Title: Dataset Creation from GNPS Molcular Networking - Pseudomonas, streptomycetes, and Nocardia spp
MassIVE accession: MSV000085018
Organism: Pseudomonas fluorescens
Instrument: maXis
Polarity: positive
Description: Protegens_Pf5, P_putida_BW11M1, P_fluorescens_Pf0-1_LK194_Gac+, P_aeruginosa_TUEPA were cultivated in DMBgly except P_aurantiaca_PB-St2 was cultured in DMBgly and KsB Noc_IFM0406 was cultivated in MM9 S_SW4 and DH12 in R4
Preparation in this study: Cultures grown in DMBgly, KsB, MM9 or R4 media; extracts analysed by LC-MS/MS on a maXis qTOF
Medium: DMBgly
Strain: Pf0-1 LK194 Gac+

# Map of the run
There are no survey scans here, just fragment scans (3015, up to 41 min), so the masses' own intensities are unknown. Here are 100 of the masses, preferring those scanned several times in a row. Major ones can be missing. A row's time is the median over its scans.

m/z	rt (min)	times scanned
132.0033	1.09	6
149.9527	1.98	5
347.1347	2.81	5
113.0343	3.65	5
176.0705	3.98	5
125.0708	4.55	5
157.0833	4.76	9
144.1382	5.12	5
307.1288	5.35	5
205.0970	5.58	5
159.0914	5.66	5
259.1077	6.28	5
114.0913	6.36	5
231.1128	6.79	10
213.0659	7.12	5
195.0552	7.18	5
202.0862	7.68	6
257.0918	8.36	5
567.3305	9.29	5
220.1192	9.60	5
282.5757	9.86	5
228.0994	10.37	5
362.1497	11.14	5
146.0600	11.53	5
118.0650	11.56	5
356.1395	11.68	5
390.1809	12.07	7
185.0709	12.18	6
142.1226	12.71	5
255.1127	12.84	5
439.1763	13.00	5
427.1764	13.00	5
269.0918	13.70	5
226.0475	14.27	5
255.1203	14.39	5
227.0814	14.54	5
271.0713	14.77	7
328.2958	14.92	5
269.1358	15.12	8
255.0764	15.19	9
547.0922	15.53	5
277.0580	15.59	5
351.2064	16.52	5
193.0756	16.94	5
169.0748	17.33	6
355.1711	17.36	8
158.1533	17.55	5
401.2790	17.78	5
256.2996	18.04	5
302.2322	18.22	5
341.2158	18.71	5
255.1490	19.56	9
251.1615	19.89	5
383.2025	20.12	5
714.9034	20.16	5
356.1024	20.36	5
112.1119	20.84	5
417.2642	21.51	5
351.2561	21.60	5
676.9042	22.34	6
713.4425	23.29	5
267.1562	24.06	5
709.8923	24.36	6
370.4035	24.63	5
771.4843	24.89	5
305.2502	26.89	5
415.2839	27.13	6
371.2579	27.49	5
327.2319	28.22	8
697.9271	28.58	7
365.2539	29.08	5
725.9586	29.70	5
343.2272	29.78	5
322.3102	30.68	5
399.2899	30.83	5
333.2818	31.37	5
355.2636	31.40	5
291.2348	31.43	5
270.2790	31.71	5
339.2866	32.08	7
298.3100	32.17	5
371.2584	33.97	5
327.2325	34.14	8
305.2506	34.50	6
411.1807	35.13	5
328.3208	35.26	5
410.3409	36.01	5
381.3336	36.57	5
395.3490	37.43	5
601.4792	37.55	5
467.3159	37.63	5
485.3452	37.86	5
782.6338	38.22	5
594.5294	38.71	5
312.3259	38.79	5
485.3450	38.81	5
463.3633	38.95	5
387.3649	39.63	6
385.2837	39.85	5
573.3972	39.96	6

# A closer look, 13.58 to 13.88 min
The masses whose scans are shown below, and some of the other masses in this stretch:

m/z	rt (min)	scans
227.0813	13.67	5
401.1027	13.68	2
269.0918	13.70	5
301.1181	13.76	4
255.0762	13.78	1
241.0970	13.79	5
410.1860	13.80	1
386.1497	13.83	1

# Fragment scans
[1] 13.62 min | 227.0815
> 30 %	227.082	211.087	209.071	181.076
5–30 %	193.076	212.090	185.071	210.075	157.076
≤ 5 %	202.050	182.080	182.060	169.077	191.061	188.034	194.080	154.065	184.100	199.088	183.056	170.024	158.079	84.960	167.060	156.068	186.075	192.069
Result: Ion formula C13H11N2O2+; adduct and structure open.

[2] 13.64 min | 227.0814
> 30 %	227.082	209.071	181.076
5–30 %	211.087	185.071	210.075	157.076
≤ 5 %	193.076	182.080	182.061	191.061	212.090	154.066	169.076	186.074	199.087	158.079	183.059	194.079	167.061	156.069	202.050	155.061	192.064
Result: Ion C13H11N2O2+, likely [M+H]+ of C13H10N2O2; structure open. (p = 0.94).
Annotated peaks: 157.076 C10H9N2+ loss of C3H2O2; 181.076 C12H9N2+ loss of CH2O2; 182.061 C12H8NO+ loss of CH3NO; 185.071 C11H9N2O+ loss of C2H2O; 191.061 C13H7N2+ loss of 2 H2O; 209.071 C13H9N2O+ loss of H2O; 227.082 precursor
Possible structures for C13H10N2O2 [M+H]+ (probability): 0.14 1-Acetyl-8-hydroxy-beta-carboline, CC(=O)c1nccc2c1[nH]c1c(O)cccc12; 0.14 Sphecoline G, CC(=O)c1nc(O)cc2c1[nH]c1ccccc12; 0.07 1-acetyl-2,9-dihydropyrido[3,4-b]indol-7-one, CC(=O)c1[nH]ccc2c1[nH]c1cc(=O)ccc12; 0.65 other

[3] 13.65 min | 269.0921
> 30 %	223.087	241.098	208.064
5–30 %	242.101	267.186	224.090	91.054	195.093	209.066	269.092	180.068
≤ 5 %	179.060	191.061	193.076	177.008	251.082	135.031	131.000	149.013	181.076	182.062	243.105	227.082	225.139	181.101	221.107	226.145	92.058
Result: Ion C15H13N2O3+, likely [M+H]+ of C15H12N2O3; structure open. (p = 0.99).
Annotated peaks: 91.054 C7H7+ loss of C8H6N2O3; 179.060 C12H7N2+ loss of C3H6O3; 195.093 C13H11N2+ loss of C2H2O3; 208.064 C13H8N2O+•; 223.087 C14H11N2O+ loss of CH2O2; 241.098 C14H13N2O2+ loss of CO; 269.092 precursor

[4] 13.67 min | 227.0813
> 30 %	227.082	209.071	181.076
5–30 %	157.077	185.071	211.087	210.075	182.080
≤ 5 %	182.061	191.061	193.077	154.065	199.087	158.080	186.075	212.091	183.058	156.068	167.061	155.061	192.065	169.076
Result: Ion C13H11N2O2+, likely [M+H]+ of C13H10N2O2; structure open. (p = 0.90).
Annotated peaks: 157.077 C10H9N2+ loss of C3H2O2; 181.076 C12H9N2+ loss of CH2O2; 182.061 C12H8NO+ loss of CH3NO; 185.071 C11H9N2O+ loss of C2H2O; 191.061 C13H7N2+ loss of 2 H2O; 209.071 C13H9N2O+ loss of H2O; 227.082 precursor
Possible structures for C13H10N2O2 [M+H]+ (probability): 0.13 1-Acetyl-8-hydroxy-beta-carboline, CC(=O)c1nccc2c1[nH]c1c(O)cccc12; 0.13 Sphecoline G, CC(=O)c1nc(O)cc2c1[nH]c1ccccc12; 0.07 1-acetyl-2,9-dihydropyrido[3,4-b]indol-7-one, CC(=O)c1[nH]ccc2c1[nH]c1cc(=O)ccc12; 0.67 other

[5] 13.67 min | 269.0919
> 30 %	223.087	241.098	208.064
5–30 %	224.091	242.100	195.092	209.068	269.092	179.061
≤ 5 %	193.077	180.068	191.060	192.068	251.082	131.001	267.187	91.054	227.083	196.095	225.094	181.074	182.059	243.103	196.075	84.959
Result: Ion formula C15H13N2O3+; adduct and structure open. (p = 1.00).
Annotated peaks: 179.061 C12H7N2+ loss of C3H6O3; 193.077 C13H9N2+ loss of C2H4O3; 195.092 C13H11N2+ loss of C2H2O3; 208.064 C13H8N2O+•; 223.087 C14H11N2O+ loss of CH2O2; 241.098 C14H13N2O2+ loss of CO; 269.092 precursor

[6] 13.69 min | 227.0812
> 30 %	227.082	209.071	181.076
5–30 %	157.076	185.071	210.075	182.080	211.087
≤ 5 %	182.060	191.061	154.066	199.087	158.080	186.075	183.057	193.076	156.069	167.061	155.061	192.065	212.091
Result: Ion C13H11N2O2+, likely [M+H]+ of C13H10N2O2; structure open. This scan alone may not settle the call. (p = 0.91).
Annotated peaks: 157.076 C10H9N2+ loss of C3H2O2; 181.076 C12H9N2+ loss of CH2O2; 182.060 C12H8NO+ loss of CH3NO; 185.071 C11H9N2O+ loss of C2H2O; 191.061 C13H7N2+ loss of 2 H2O; 209.071 C13H9N2O+ loss of H2O; 227.082 precursor
Possible structures for C13H10N2O2 [M+H]+ (probability): 0.12 Sphecoline G, CC(=O)c1nc(O)cc2c1[nH]c1ccccc12; 0.88 other

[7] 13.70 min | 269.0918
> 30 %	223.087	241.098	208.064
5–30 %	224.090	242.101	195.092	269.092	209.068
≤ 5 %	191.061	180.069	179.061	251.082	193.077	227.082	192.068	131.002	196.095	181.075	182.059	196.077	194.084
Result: Ion formula C15H13N2O3+; adduct and structure open. (p = 1.00).
Annotated peaks: 191.061 C13H7N2+ loss of C2H6O3; 195.092 C13H11N2+ loss of C2H2O3; 208.064 C13H8N2O+•; 223.087 C14H11N2O+ loss of CH2O2; 241.098 C14H13N2O2+ loss of CO; 269.092 precursor

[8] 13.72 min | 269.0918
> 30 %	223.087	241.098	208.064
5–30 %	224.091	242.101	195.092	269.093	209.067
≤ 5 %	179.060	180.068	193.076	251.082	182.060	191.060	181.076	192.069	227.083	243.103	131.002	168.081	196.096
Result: Ion formula C15H13N2O3+; adduct and structure open. (p = 1.00).
Annotated peaks: 179.060 C12H7N2+ loss of C3H6O3; 195.092 C13H11N2+ loss of C2H2O3; 208.064 C13H8N2O+•; 223.087 C14H11N2O+ loss of CH2O2; 241.098 C14H13N2O2+ loss of CO; 269.093 precursor

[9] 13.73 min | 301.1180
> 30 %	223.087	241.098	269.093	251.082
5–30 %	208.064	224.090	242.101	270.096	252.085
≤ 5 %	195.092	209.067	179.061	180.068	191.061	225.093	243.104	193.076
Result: Ion C16H17N2O4+, likely [M+H]+ of C16H16N2O4; structure open. (p = 0.97).
Annotated peaks: 208.064 C13H8N2O+•; 223.087 C14H11N2O+ loss of C2H6O3; 241.098 C14H13N2O2+ loss of C2H4O2; 251.082 C15H11N2O2+; 269.093 C15H13N2O3+ loss of CH4O

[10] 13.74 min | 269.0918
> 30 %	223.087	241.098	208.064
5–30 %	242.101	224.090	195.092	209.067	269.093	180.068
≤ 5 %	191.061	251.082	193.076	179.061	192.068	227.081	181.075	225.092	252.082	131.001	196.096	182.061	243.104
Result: Ion formula C15H13N2O3+; adduct and structure open. (p = 1.00).
Annotated peaks: 191.061 C13H7N2+ loss of C2H6O3; 195.092 C13H11N2+ loss of C2H2O3; 208.064 C13H8N2O+•; 223.087 C14H11N2O+ loss of CH2O2; 241.098 C14H13N2O2+ loss of CO; 251.082 C15H11N2O2+ loss of H2O; 269.093 precursor

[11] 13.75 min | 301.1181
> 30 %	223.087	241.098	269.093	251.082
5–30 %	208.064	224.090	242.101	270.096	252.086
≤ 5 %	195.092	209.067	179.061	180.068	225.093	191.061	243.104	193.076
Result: Ion C16H17N2O4+, likely [M+H]+ of C16H16N2O4; structure open. (p = 0.97).
Annotated peaks: 208.064 C13H8N2O+•; 223.087 C14H11N2O+ loss of C2H6O3; 241.098 C14H13N2O2+ loss of C2H4O2; 251.082 C15H11N2O2+; 269.093 C15H13N2O3+ loss of CH4O

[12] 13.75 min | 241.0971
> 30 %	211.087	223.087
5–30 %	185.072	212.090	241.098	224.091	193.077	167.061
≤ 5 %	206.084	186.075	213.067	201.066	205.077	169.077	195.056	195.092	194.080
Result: Ion formula C14H13N2O2+; adduct and structure open. (p = 1.00).
Annotated peaks: 167.061 C11H7N2+ loss of C3H6O2; 185.072 C11H9N2O+ loss of C3H4O; 193.077 C13H9N2+ loss of CH4O2; 211.087 C13H11N2O+ loss of CH2O; 223.087 C14H11N2O+ loss of H2O; 241.098 precursor

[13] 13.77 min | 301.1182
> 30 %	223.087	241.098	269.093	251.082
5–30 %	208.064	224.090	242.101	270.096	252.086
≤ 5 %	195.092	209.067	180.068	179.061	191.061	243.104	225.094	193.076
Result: Ion C16H17N2O4+, likely [M+H]+ of C16H16N2O4; structure open. (p = 0.97).
Annotated peaks: 208.064 C13H8N2O+•; 223.087 C14H11N2O+ loss of C2H6O3; 241.098 C14H13N2O2+ loss of C2H4O2; 251.082 C15H11N2O2+; 269.093 C15H13N2O3+ loss of CH4O

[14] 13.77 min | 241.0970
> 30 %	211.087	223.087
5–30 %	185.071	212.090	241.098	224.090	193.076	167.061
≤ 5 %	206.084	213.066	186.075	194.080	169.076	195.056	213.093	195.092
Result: Ion formula C14H13N2O2+; adduct and structure open. (p = 1.00).
Annotated peaks: 167.061 C11H7N2+ loss of C3H6O2; 185.071 C11H9N2O+ loss of C3H4O; 193.076 C13H9N2+ loss of CH4O2; 211.087 C13H11N2O+ loss of CH2O; 223.087 C14H11N2O+ loss of H2O; 241.098 precursor

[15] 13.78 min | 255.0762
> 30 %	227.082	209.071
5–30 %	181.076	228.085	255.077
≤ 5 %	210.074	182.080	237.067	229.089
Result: Ion C14H11N2O3+, likely [M+H]+ of C14H10N2O3; structure open. (p = 0.99).
Annotated peaks: 181.076 C12H9N2+ loss of C2H2O3; 209.071 C13H9N2O+ loss of CH2O2; 227.082 C13H11N2O2+ loss of CO; 255.077 precursor
Possible structures for C14H10N2O3 [M+H]+ (probability): 0.15 9H-Pyrido(3,4-b)indole-3-carboxylic acid, 1-acetyl-, CC(=O)c1nc(C(=O)O)cc2c1[nH]c1ccccc12; 0.10 O=C(O)c1cc2c([nH]c3ccccc32)c(C=CO)n1 (in silico); 0.75 other

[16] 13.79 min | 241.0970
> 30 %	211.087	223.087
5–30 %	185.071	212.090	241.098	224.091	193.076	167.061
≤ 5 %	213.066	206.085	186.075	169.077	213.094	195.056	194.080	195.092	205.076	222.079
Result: Ion formula C14H13N2O2+; adduct and structure open. (p = 1.00).
Annotated peaks: 167.061 C11H7N2+ loss of C3H6O2; 185.071 C11H9N2O+ loss of C3H4O; 193.076 C13H9N2+ loss of CH4O2; 211.087 C13H11N2O+ loss of CH2O; 223.087 C14H11N2O+ loss of H2O; 241.098 precursor

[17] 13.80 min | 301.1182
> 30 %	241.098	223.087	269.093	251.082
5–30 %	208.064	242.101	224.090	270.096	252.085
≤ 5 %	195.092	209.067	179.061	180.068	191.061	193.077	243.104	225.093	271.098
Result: Ion C16H17N2O4+, likely [M+H]+ of C16H16N2O4; structure open. (p = 0.97).
Annotated peaks: 208.064 C13H8N2O+•; 223.087 C14H11N2O+ loss of C2H6O3; 241.098 C14H13N2O2+ loss of C2H4O2; 251.082 C15H11N2O2+; 269.093 C15H13N2O3+ loss of CH4O

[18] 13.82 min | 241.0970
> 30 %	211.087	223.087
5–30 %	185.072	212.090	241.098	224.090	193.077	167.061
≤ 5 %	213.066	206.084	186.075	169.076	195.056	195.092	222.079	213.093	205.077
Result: Ion formula C14H13N2O2+; adduct and structure open. (p = 1.00).
Annotated peaks: 167.061 C11H7N2+ loss of C3H6O2; 185.072 C11H9N2O+ loss of C3H4O; 193.077 C13H9N2+ loss of CH4O2; 211.087 C13H11N2O+ loss of CH2O; 223.087 C14H11N2O+ loss of H2O; 241.098 precursor

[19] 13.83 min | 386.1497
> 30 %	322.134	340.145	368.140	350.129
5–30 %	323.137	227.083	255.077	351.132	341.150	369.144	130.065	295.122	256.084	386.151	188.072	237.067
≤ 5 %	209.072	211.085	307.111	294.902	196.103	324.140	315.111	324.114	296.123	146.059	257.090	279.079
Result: Neutral losses: H2O to 368.140, 2 H2O to 350.129, CH2O2 to 340.145, CH2O2 + H2O to 322.134. Fragments with one fitting formula: 130.065 C9H8N+. Formula: undetermined. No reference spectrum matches.

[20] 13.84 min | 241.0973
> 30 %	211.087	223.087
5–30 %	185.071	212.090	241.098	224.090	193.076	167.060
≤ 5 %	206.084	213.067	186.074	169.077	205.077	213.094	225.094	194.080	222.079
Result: Ion formula C14H13N2O2+; adduct and structure open. (p = 1.00).
Annotated peaks: 167.060 C11H7N2+ loss of C3H6O2; 185.071 C11H9N2O+ loss of C3H4O; 193.076 C13H9N2+ loss of CH4O2; 211.087 C13H11N2O+ loss of CH2O; 223.087 C14H11N2O+ loss of H2O; 241.098 precursor

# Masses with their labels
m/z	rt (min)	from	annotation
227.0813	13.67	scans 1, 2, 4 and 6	probably C13H10N2O2 [M+H]+
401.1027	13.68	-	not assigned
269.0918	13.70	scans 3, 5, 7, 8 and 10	probably C15H12N2O3 [M+H]+
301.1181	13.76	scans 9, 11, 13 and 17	probably C16H16N2O4 [M+H]+
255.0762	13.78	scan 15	probably C14H10N2O3 [M+H]+
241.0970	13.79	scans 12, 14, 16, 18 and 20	C14H13N2O2+
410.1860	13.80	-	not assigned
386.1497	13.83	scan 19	not assigned